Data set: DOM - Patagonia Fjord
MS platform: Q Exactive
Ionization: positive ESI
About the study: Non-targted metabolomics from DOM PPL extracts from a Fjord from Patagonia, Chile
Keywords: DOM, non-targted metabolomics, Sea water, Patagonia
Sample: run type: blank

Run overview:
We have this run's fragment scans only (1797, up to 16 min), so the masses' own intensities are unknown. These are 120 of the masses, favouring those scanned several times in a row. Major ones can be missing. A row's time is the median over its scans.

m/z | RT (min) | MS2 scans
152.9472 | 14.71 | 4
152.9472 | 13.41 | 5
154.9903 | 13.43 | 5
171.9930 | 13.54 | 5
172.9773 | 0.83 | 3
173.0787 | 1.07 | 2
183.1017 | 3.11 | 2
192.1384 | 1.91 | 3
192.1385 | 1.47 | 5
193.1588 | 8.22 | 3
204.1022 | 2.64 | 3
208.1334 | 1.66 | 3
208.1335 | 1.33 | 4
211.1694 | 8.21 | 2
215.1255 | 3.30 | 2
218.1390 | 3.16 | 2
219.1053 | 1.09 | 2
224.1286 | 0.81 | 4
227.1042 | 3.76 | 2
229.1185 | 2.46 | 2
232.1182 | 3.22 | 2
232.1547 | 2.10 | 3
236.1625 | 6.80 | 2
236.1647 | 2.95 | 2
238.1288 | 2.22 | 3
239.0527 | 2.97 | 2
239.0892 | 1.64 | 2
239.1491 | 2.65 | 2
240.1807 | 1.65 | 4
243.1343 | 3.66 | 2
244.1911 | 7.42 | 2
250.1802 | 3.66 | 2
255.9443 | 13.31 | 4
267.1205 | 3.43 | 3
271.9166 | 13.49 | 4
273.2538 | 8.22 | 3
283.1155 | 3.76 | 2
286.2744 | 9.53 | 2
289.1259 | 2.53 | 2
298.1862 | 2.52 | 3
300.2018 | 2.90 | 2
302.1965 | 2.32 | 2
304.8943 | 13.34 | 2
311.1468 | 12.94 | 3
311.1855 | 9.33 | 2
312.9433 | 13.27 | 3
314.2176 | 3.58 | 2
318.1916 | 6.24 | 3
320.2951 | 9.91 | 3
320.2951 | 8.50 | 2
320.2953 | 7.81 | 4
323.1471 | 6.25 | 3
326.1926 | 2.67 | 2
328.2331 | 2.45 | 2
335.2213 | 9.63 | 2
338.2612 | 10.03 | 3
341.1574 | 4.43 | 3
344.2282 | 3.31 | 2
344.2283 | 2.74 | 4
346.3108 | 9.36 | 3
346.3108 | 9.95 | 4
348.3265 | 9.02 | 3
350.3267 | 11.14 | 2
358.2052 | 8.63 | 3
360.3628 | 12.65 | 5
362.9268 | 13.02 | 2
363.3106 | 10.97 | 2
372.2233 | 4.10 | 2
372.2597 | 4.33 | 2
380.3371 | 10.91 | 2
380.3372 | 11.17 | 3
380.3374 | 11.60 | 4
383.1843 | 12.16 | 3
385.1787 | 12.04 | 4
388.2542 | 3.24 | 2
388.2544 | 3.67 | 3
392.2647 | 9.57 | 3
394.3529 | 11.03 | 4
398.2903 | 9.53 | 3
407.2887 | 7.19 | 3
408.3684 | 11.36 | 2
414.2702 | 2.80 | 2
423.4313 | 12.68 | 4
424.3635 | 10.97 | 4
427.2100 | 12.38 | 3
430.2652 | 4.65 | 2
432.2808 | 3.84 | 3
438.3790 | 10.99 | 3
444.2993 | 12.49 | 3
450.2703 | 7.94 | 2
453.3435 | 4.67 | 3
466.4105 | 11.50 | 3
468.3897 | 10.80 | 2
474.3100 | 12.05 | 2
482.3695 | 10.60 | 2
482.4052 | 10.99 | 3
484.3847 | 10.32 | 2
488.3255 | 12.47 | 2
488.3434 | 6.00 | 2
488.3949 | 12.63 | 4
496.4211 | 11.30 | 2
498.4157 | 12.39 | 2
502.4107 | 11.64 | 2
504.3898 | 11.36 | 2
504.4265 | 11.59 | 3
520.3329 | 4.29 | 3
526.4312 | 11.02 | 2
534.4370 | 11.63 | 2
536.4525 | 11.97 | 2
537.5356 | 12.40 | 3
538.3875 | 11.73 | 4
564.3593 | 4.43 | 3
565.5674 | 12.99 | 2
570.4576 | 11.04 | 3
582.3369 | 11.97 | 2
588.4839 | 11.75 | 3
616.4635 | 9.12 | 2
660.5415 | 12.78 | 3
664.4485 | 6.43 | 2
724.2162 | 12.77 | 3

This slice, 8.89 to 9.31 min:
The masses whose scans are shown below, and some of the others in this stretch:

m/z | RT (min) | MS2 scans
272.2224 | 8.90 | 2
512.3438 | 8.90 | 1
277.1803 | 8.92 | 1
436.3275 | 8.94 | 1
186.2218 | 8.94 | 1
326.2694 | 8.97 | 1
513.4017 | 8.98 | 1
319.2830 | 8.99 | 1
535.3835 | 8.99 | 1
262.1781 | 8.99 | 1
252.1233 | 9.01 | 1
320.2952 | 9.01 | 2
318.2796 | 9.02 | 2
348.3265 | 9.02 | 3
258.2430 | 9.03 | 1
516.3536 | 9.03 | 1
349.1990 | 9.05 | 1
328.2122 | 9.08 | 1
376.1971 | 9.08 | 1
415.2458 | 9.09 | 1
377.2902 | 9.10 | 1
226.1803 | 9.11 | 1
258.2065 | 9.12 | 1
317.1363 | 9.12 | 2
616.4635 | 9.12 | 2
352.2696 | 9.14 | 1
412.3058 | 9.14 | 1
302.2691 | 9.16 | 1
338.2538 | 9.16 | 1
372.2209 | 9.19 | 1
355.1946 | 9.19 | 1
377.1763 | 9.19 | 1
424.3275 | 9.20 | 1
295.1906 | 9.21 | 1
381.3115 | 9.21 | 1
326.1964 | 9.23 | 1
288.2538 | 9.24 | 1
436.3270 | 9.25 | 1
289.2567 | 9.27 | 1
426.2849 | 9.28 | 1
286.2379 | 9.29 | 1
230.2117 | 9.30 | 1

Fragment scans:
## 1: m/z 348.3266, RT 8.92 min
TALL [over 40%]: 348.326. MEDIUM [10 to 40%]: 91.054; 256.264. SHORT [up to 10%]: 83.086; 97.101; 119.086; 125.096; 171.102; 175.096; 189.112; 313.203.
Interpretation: The ion is C23H42NO+. (p = 0.97). Class: Benzene and substituted derivatives.
Peak formulas, by exact mass:
  348.326 C23H42NO+ precursor
  256.264 C16H34NO+ (loss of C7H8)
  125.096 C8H13O+
  119.086 C9H11+
  97.101 C7H13+
  91.054 C7H7+
  83.086 C6H11+

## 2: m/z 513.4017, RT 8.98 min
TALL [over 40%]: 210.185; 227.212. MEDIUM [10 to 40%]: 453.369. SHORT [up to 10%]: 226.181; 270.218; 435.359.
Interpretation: Best ion formula, uncertain: C27H53N4O5+. (p = 0.69).
Peak formulas, by exact mass:
  453.369 C26H49N2O4+ (loss of CH4N2O)
  435.359 C26H47N2O3+ (loss of CH6N2O2)
  270.218 C14H28N3O2+
  227.212 C13H27N2O+
  226.181 C13H24NO2+
  210.185 C13H24NO+

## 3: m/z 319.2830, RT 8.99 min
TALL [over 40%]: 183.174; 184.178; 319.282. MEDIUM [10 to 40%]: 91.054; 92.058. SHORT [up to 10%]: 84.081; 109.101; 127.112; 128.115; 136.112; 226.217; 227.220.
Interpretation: Ion C21H36NO+, likely [M]+ of C21H36NO; structure open. (p = 0.70) Class: Benzene and substituted derivatives. What was isolated is the M+1 isotope of that ion.

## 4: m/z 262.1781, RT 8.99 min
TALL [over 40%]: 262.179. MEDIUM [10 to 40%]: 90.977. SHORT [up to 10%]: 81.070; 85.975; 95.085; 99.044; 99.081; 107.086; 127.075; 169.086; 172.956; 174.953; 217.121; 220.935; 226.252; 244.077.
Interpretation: Small ions: 107.086 C8H11+, 99.081 C6H11O+, 95.085 C7H11+, 81.070 C6H9+.

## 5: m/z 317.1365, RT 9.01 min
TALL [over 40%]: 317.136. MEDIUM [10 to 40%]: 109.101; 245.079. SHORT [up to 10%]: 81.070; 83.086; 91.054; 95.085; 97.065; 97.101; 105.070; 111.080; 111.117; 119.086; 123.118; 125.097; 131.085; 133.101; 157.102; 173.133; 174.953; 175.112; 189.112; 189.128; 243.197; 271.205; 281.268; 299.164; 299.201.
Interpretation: Best ion formula, uncertain: C16H22NaO5+. (p = 0.81).
Peak formulas, by exact mass:
  317.136 C16H22NaO5+ precursor
  245.079 C12H14NaO4+ (loss of C4H8O)
  189.128 C13H17O+ (loss of C3H5NaO4)
  189.112 C9H17O4+ (loss of C7H5NaO)
  175.112 C12H15O+ (loss of C4H7NaO4)
  173.133 C13H17+ (loss of C3H5NaO5)
  133.101 C10H13+ (loss of C6H9NaO5)
  131.085 C10H11+ (loss of C6H11NaO5)
  125.097 C8H13O+ (loss of C8H9NaO4)
  123.118 C9H15+ (loss of C7H7NaO5)
  119.086 C9H11+ (loss of C7H11NaO5)
  111.117 C8H15+
  111.080 C7H11O+
  109.101 C8H13+
  105.070 C8H9+
  97.101 C7H13+
  97.065 C6H9O+
  95.085 C7H11+
  91.054 C7H7+
  83.086 C6H11+
  81.070 C6H9+

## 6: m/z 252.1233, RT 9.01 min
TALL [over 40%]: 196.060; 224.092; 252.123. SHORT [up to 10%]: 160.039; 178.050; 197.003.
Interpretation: Likely CCOC(=O)c1cc(C(=O)OCC)c(C)nc1C (C13H17NO4, [M+H]+). (p = 0.73). Class: Pyridines and derivatives.
Peak formulas, by exact mass:
  252.123 C13H18NO4+ precursor
  224.092 C11H14NO4+ (loss of C2H4)
  196.060 C9H10NO4+ (loss of C4H8)
  178.050 C9H8NO3+ (loss of C4H10O)
Chance of each structure for C13H17NO4 [M+H]+:
  CCOC(=O)c1cc(C(=O)OCC)c(C)nc1C 0.73
  diethyl 2-ethylpyridine-3,5-dicarboxylate, CCOC(=O)c1cnc(CC)c(C(=O)OCC)c1 0.08
  other 0.19

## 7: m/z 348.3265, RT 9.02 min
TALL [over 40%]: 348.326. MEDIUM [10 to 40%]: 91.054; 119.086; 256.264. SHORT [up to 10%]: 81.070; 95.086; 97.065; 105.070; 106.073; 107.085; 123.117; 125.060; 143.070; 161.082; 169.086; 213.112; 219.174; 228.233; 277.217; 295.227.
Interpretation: Ion C23H42NO+, likely [M]+ of C23H42NO; structure open. (p = 0.71).
Peak formulas, by exact mass:
  348.326 C23H42NO+ precursor
  256.264 C16H34NO+ (loss of C7H8)
  228.233 C14H30NO+ (loss of C9H12)
  219.174 C15H23O+ (loss of C8H19N)
  123.117 C9H15+
  119.086 C9H11+
  107.085 C8H11+
  105.070 C8H9+
  97.065 C6H9O+
  95.086 C7H11+
  91.054 C7H7+
  81.070 C6H9+

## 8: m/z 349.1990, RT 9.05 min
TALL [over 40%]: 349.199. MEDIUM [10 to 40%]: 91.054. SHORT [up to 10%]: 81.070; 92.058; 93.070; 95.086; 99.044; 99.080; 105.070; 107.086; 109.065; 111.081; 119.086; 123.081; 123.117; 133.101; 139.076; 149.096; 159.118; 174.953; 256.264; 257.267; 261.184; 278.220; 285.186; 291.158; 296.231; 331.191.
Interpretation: Best ion formula, uncertain: C18H30NaO5+. (p = 0.51).
Peak formulas, by exact mass:
  349.199 C18H30NaO5+ precursor
  291.158 C15H24NaO4+ (loss of C3H6O)
  261.184 C15H26NaO2+ (loss of C3H4O3)
  159.118 C12H15+
  149.096 C10H13O+
  139.076 C8H11O2+
  133.101 C10H13+
  123.117 C9H15+
  123.081 C8H11O+
  119.086 C9H11+
  111.081 C7H11O+
  109.065 C7H9O+
  107.086 C8H11+
  105.070 C8H9+
  99.080 C6H11O+
  99.044 C5H7O2+
  95.086 C7H11+
  93.070 C7H9+
  91.054 C7H7+
  81.070 C6H9+

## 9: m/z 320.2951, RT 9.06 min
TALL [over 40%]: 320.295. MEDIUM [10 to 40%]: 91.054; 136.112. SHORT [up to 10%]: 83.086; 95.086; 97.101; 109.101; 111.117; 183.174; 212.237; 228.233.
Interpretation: Ion C21H38NO+, likely [M]+ of C21H38NO; structure open. (p = 0.71).
Peak formulas, by exact mass:
  320.295 C21H38NO+ precursor
  228.233 C14H30NO+ (loss of C7H8)
  212.237 C14H30N+ (loss of C7H8O)
  183.174 C12H23O+ (loss of C9H15N)
  136.112 C9H14N+ (loss of C12H24O)
  111.117 C8H15+
  109.101 C8H13+
  97.101 C7H13+
  95.086 C7H11+
  91.054 C7H7+
  83.086 C6H11+

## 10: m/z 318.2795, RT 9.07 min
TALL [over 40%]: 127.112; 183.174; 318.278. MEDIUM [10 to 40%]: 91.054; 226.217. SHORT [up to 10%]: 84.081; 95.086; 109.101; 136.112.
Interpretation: The ion is C21H36NO+. (p = 1.00). Class: Benzene and substituted derivatives.
Peak formulas, by exact mass:
  318.278 C21H36NO+ precursor
  226.217 C14H28NO+ (loss of C7H8)
  183.174 C12H23O+ (loss of C9H13N)
  136.112 C9H14N+ (loss of C12H22O)
  127.112 C8H15O+ (loss of C13H21N)
  109.101 C8H13+
  95.086 C7H11+
  91.054 C7H7+
  84.081 C5H10N+

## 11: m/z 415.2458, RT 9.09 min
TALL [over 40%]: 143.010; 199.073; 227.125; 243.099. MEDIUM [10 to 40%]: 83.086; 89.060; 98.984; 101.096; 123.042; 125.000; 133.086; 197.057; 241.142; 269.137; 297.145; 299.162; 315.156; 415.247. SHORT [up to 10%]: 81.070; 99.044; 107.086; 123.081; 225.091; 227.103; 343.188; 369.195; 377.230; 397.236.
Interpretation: [M+H]+ of C18H39O8P; best candidate, uncertain: bis(2-butoxyethyl) 2-(3-hydroxybutoxy)ethyl phosphate, CCCCOCCOP(=O)(OCCOCCCC)OCCOCCC(C)O. (p = 0.55). Class: Organic phosphoric acids and derivatives.
Peak formulas, by exact mass:
  415.247 C18H40O8P+ precursor
  397.236 C18H38O7P+ (loss of H2O)
  343.188 C14H32O7P+ (loss of C4H8O)
  315.156 C12H28O7P+ (loss of C6H12O)
  299.162 C12H28O6P+ (loss of C6H12O2)
  297.145 C12H26O6P+ (loss of C6H14O2)
  243.099 C8H20O6P+ (loss of C10H20O2)
  199.073 C6H16O5P+
  197.057 C6H14O5P+
  143.010 C2H8O5P+
  133.086 C6H13O3+
  125.000 C2H6O4P+
  123.081 C8H11O+
  107.086 C8H11+
  101.096 C6H13O+
  99.044 C5H7O2+
  98.984 H4O4P+
  89.060 C4H9O2+
  83.086 C6H11+
  81.070 C6H9+
Chance of each structure for C18H39O8P [M+H]+:
  bis(2-butoxyethyl) 2-(3-hydroxybutoxy)ethyl phosphate, CCCCOCCOP(=O)(OCCOCCCC)OCCOCCC(C)O 0.55
  bis(2-butoxyethyl) 2-(4-hydroxybutoxy)ethyl phosphate, CCCCOCCOP(=O)(OCCOCCCC)OCCOCCCCO 0.10
  bis(2-butoxyethyl) 2-(1-hydroxybutoxy)ethyl phosphate, CCCCOCCOP(=O)(OCCOCCCC)OCCOC(O)CCC 0.05
  bis(2-butoxyethyl) 2-(2-hydroxybutoxy)ethyl phosphate, CCCCOCCOP(=O)(OCCOCCCC)OCCOCC(O)CC (in silico) 0.04
  other 0.26

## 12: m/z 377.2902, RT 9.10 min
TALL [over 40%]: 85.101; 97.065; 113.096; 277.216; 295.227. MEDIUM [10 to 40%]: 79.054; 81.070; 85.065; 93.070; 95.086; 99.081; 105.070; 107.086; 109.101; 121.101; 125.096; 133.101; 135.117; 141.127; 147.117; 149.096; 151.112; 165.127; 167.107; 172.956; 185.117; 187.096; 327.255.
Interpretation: Best ion formula, uncertain: C20H41O6+. (p = 0.60).
Peak formulas, by exact mass:
  295.227 C18H31O3+
  277.216 C18H29O2+
  187.096 C9H15O4+
  185.117 C10H17O3+
  167.107 C10H15O2+
  165.127 C11H17O+
  151.112 C10H15O+
  149.096 C10H13O+
  147.117 C11H15+
  141.127 C9H17O+
  135.117 C10H15+
  133.101 C10H13+
  125.096 C8H13O+
  121.101 C9H13+
  113.096 C7H13O+
  109.101 C8H13+
  107.086 C8H11+
  105.070 C8H9+
  99.081 C6H11O+
  97.065 C6H9O+
  95.086 C7H11+
  93.070 C7H9+
  85.101 C6H13+
  85.065 C5H9O+
  81.070 C6H9+
  79.054 C6H7+
Chance of each structure for C20H40O6 [M+H]+:
  11,13-dihydroxy-10,14-dimethoxyoctadecanoic acid, CCCCC(OC)C(O)CC(O)C(CCCCCCCCC(=O)O)OC 0.08
  3,8,12,13-tetrahydroxy-10,14-dimethyloctadecanoic acid, CCCCC(C)C(O)C(O)CC(C)CC(O)CCCCC(O)CC(=O)O 0.03
  other 0.89

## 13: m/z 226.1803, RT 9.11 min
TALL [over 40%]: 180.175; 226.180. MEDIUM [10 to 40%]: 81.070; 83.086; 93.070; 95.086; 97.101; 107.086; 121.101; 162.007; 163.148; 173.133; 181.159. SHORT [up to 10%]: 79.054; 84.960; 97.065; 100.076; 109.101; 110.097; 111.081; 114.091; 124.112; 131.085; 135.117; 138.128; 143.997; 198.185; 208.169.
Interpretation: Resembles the [M+H-H2O]+ spectrum of Brassylic acid (O=C(O)CCCCCCCCCCCC(=O)O, m/z 227.1642); the precursor differs by +HN -O. That gives C13H24NO2+. Treat the relationship as a lead only.
Peak formulas, by exact mass:
  226.180 C13H24NO2+ precursor
  208.169 C13H22NO+ (loss of H2O)
  181.159 C12H21O+ (loss of CH3NO)
  180.175 C12H22N+ (loss of CH2O2)
  173.133 C13H17+ (loss of 2 H2O + NH3)
  163.148 C12H19+ (loss of CH5NO2)
  138.128 C9H16N+ (loss of C4H8O2)
  135.117 C10H15+ (loss of C3H9NO2)
  131.085 C10H11+
  124.112 C8H14N+ (loss of C5H10O2)
  121.101 C9H13+ (loss of C4H11NO2)
  114.091 C6H12NO+ (loss of C7H12O)
  111.081 C7H11O+ (loss of C6H13NO)
  110.097 C7H12N+ (loss of C6H12O2)
  109.101 C8H13+ (loss of C5H11NO2)
  107.086 C8H11+ (loss of C5H13NO2)
  100.076 C5H10NO+ (loss of C8H14O)
  97.101 C7H13+ (loss of C6H11NO2)
  97.065 C6H9O+ (loss of C7H15NO)
  95.086 C7H11+ (loss of C6H13NO2)
  93.070 C7H9+ (loss of C6H15NO2)
  83.086 C6H11+ (loss of C7H13NO2)
  81.070 C6H9+ (loss of C7H15NO2)
  79.054 C6H7+ (loss of C7H17NO2)

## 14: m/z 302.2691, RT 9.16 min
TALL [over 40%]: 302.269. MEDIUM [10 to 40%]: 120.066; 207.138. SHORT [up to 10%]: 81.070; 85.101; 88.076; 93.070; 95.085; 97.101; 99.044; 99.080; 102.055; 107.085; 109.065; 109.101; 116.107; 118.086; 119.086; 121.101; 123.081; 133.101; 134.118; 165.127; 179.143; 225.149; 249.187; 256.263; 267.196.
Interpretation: Likely CCCCCCCCCCCCCNC(C(=O)O)C(C)O or a close isomer (C17H35NO3, [M+H]+). (p = 0.80).
Peak formulas, by exact mass:
  302.269 C17H36NO3+ precursor
  256.263 C16H34NO+ (loss of CH2O2)
  165.127 C11H17O+
  134.118 C6H16NO2+ (loss of C11H20O)
  133.101 C10H13+
  123.081 C8H11O+
  121.101 C9H13+
  120.066 C4H10NO3+ (loss of C13H26)
  119.086 C9H11+
  118.086 C5H12NO2+ (loss of C12H24O)
  116.107 C6H14NO+ (loss of C11H22O2)
  109.101 C8H13+
  109.065 C7H9O+
  107.085 C8H11+
  102.055 C4H8NO2+
  99.080 C6H11O+
  99.044 C5H7O2+
  97.101 C7H13+
  95.085 C7H11+
  93.070 C7H9+
  88.076 C4H10NO+
  85.101 C6H13+
  81.070 C6H9+
Chance of each structure for C17H35NO3 [M+H]+:
  CCCCCCCCCCCCCNC(C(=O)O)C(C)O 0.38
  3-hydroxy-2-(tetradecylamino)propanoic acid, CCCCCCCCCCCCCCNC(CO)C(=O)O 0.03
  other 0.59

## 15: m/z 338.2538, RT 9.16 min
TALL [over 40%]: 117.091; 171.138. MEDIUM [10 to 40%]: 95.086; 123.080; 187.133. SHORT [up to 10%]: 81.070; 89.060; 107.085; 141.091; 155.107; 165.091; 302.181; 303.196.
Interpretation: Best ion formula, uncertain: C16H36NO6+. (p = 0.58).
Peak formulas, by exact mass:
  171.138 C10H19O2+
  165.091 C10H13O2+
  155.107 C9H15O2+
  141.091 C8H13O2+
  123.080 C8H11O+
  117.091 C6H13O2+
  107.085 C8H11+
  95.086 C7H11+
  89.060 C4H9O2+
  81.070 C6H9+

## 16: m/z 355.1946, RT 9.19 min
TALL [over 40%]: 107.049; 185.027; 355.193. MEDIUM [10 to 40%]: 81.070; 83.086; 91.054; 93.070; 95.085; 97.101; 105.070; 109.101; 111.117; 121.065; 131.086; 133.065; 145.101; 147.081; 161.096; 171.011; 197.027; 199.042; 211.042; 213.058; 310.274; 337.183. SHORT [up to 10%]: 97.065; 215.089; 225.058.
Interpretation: Best ion formula, uncertain: C19H31O4S+. (p = 0.79).
Peak formulas, by exact mass:
  355.193 C19H31O4S+ precursor
  337.183 C19H29O3S+ (loss of H2O)
  225.058 C11H13O3S+ (loss of C8H18O)
  213.058 C10H13O3S+ (loss of C9H18O)
  211.042 C10H11O3S+ (loss of C9H20O)
  199.042 C9H11O3S+ (loss of C10H20O)
  197.027 C9H9O3S+ (loss of C10H22O)
  185.027 C8H9O3S+ (loss of C11H22O)
  171.011 C7H7O3S+ (loss of C12H24O)
  161.096 C11H13O+ (loss of C8H18O3S)
  147.081 C10H11O+
  145.101 C11H13+
  133.065 C9H9O+
  131.086 C10H11+
  121.065 C8H9O+
  111.117 C8H15+
  109.101 C8H13+
  107.049 C7H7O+
  105.070 C8H9+
  97.101 C7H13+
  97.065 C6H9O+
  95.085 C7H11+
  93.070 C7H9+
  91.054 C7H7+
  83.086 C6H11+
  81.070 C6H9+

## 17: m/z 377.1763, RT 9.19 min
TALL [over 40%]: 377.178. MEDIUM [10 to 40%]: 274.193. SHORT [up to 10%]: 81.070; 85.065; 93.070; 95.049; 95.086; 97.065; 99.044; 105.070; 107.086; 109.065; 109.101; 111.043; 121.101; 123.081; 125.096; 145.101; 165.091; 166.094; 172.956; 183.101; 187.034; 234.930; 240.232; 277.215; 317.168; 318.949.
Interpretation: Best ion formula, uncertain: C19H30NaO4S+. This ion alone may not settle the call. (p = 0.77).
Peak formulas, by exact mass:
  377.178 C19H30NaO4S+ precursor
  277.215 C16H30NaO2+ (loss of C3O2S)
  274.193 C18H26O2+•
  183.101 C10H15O3+ (loss of C9H15NaOS)
  165.091 C10H13O2+
  145.101 C11H13+
  125.096 C8H13O+
  123.081 C8H11O+
  121.101 C9H13+
  111.043 C6H7O2+
  109.101 C8H13+
  109.065 C7H9O+
  107.086 C8H11+
  105.070 C8H9+
  99.044 C5H7O2+
  97.065 C6H9O+
  95.086 C7H11+
  95.049 C6H7O+
  93.070 C7H9+
  85.065 C5H9O+
  81.070 C6H9+

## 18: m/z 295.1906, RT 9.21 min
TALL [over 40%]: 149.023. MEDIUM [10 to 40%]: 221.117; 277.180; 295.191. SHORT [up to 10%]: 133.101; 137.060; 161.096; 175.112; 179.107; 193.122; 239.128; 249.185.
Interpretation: The ion is C17H27O4+. (p = 1.00).
Peak formulas, by exact mass:
  295.191 C17H27O4+ precursor
  277.180 C17H25O3+ (loss of H2O)
  249.185 C16H25O2+ (loss of CH2O2)
  239.128 C13H19O4+ (loss of C4H8)
  221.117 C13H17O3+ (loss of C4H10O)
  193.122 C12H17O2+ (loss of C5H10O2)
  179.107 C11H15O2+ (loss of C6H12O2)
  175.112 C12H15O+ (loss of C5H12O3)
  161.096 C11H13O+ (loss of C6H14O3)
  149.023 C8H5O3+
  137.060 C8H9O2+ (loss of C9H18O2)
  133.101 C10H13+ (loss of C7H14O4)

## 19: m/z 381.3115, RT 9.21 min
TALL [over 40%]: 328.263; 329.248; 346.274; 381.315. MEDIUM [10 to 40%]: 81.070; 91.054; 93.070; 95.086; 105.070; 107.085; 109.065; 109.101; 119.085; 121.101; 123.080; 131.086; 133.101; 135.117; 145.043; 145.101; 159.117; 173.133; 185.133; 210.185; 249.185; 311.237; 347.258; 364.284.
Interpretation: Best ion formula, uncertain: C22H41N2O3+. This spectrum alone may not be enough to confirm it. (p = 0.63).
Peak formulas, by exact mass:
  381.315 C22H41N2O3+ precursor
  364.284 C22H38NO3+ (loss of NH3)
  346.274 C22H36NO2+ (loss of H2O + NH3)
  328.263 C22H34NO+ (loss of 2 H2O + NH3)
  249.185 C16H25O2+ (loss of C6H16N2O)
  210.185 C13H24NO+ (loss of C9H17NO2)
  185.133 C14H17+
  173.133 C13H17+
  159.117 C12H15+
  145.101 C11H13+
  135.117 C10H15+
  133.101 C10H13+
  131.086 C10H11+
  123.080 C8H11O+
  121.101 C9H13+
  119.085 C9H11+
  109.101 C8H13+
  109.065 C7H9O+
  107.085 C8H11+
  105.070 C8H9+
  95.086 C7H11+
  93.070 C7H9+
  91.054 C7H7+
  81.070 C6H9+

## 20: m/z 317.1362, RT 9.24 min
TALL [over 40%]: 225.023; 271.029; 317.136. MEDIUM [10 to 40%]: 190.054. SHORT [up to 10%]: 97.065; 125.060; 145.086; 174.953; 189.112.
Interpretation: The ion is C16H22NaO5+. A better scan would help confirm this. Much of the strong signal is not assigned to this ion.

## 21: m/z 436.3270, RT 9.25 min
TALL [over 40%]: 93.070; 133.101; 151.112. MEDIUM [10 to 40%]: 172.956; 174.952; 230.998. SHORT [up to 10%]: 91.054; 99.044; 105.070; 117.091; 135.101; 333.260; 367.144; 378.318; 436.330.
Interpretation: Small ions: 151.112 C10H15O+, 135.101 C6H15O3+, 133.101 C10H13+, 117.091 C6H13O2+, 93.070 C7H9+, 91.054 C7H7+. Ranked ion formulas (unconfirmed): C22H46NO7+, score 0.32.

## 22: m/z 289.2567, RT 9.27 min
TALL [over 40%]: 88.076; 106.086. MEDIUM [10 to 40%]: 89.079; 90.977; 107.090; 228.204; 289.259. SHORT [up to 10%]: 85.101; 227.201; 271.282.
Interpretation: Lauryl diethanolamide, CCCCCCCCCCCC(=O)N(CCO)CCO or a close isomer (C16H33NO3, [M+H]+). (p = 0.90) Class: Fatty Acyls. What was isolated is the M+1 isotope of that ion.

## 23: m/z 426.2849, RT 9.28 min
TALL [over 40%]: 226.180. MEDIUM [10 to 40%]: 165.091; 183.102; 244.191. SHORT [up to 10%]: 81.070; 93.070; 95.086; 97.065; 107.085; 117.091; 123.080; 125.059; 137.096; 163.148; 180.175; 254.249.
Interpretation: Ion C23H40NO6+, likely [M+H]+ of C23H39NO6; structure open. (p = 0.83).
Peak formulas, by exact mass:
  254.249 C16H32NO+ (loss of C7H8O5)
  244.191 C13H26NO3+ (loss of C10H14O3)
  226.180 C13H24NO2+
  183.102 C10H15O3+
  180.175 C12H22N+
  165.091 C10H13O2+
  163.148 C12H19+
  137.096 C9H13O+
  125.059 C7H9O2+
  123.080 C8H11O+
  117.091 C6H13O2+
  107.085 C8H11+
  97.065 C6H9O+
  95.086 C7H11+
  93.070 C7H9+
  81.070 C6H9+

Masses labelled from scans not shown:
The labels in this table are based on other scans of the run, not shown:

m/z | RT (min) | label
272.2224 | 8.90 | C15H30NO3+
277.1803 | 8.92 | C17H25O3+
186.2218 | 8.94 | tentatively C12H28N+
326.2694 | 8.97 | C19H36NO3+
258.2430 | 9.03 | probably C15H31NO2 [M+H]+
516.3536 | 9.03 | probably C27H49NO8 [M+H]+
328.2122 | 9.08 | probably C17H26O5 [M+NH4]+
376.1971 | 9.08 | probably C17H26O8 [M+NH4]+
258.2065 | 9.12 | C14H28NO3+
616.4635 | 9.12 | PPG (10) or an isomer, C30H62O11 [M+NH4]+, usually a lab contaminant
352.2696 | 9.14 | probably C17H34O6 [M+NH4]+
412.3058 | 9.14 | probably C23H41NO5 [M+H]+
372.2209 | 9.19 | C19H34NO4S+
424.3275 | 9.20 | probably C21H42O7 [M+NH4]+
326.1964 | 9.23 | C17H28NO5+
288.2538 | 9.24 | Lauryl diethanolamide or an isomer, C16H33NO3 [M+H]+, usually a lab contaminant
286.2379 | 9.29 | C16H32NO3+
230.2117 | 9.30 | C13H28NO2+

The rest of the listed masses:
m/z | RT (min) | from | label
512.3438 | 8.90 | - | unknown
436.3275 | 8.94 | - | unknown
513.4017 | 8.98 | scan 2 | tentatively C27H53N4O5+
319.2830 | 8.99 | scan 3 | perhaps an isotope peak of C21H36NO+
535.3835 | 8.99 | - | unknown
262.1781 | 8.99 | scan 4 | unknown
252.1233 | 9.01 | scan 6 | likely CCOC(=O)c1cc(C(=O)OCC)c(C)nc1C, C13H17NO4 [M+H]+
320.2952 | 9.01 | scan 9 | probably C21H38NO [M]+
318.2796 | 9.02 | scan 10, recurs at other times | C21H36NO+ (perhaps background, or a peak's tail)
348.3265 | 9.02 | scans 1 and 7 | probably C23H42NO [M]+
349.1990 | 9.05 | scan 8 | tentatively C18H30NaO5+
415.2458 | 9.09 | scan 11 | tentatively bis(2-butoxyethyl) 2-(3-hydroxybutoxy)ethyl phosphate, C18H39O8P [M+H]+, usually a lab contaminant
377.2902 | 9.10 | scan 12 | tentatively C20H41O6+
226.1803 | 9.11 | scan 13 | C13H24NO2+
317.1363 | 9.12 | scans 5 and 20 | tentatively C16H22NaO5+
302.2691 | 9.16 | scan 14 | likely CCCCCCCCCCCCCNC(C(=O)O)C(C)O or an isomer, C17H35NO3 [M+H]+
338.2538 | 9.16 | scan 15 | tentatively C16H36NO6+
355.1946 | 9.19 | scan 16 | tentatively C19H31O4S+
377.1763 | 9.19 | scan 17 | tentatively C19H30NaO4S+
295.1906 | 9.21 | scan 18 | C17H27O4+
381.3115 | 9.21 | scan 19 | tentatively C22H41N2O3+
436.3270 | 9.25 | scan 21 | unknown
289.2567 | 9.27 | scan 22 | perhaps an isotope peak of C16H34NO3+
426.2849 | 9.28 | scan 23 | probably C23H39NO6 [M+H]+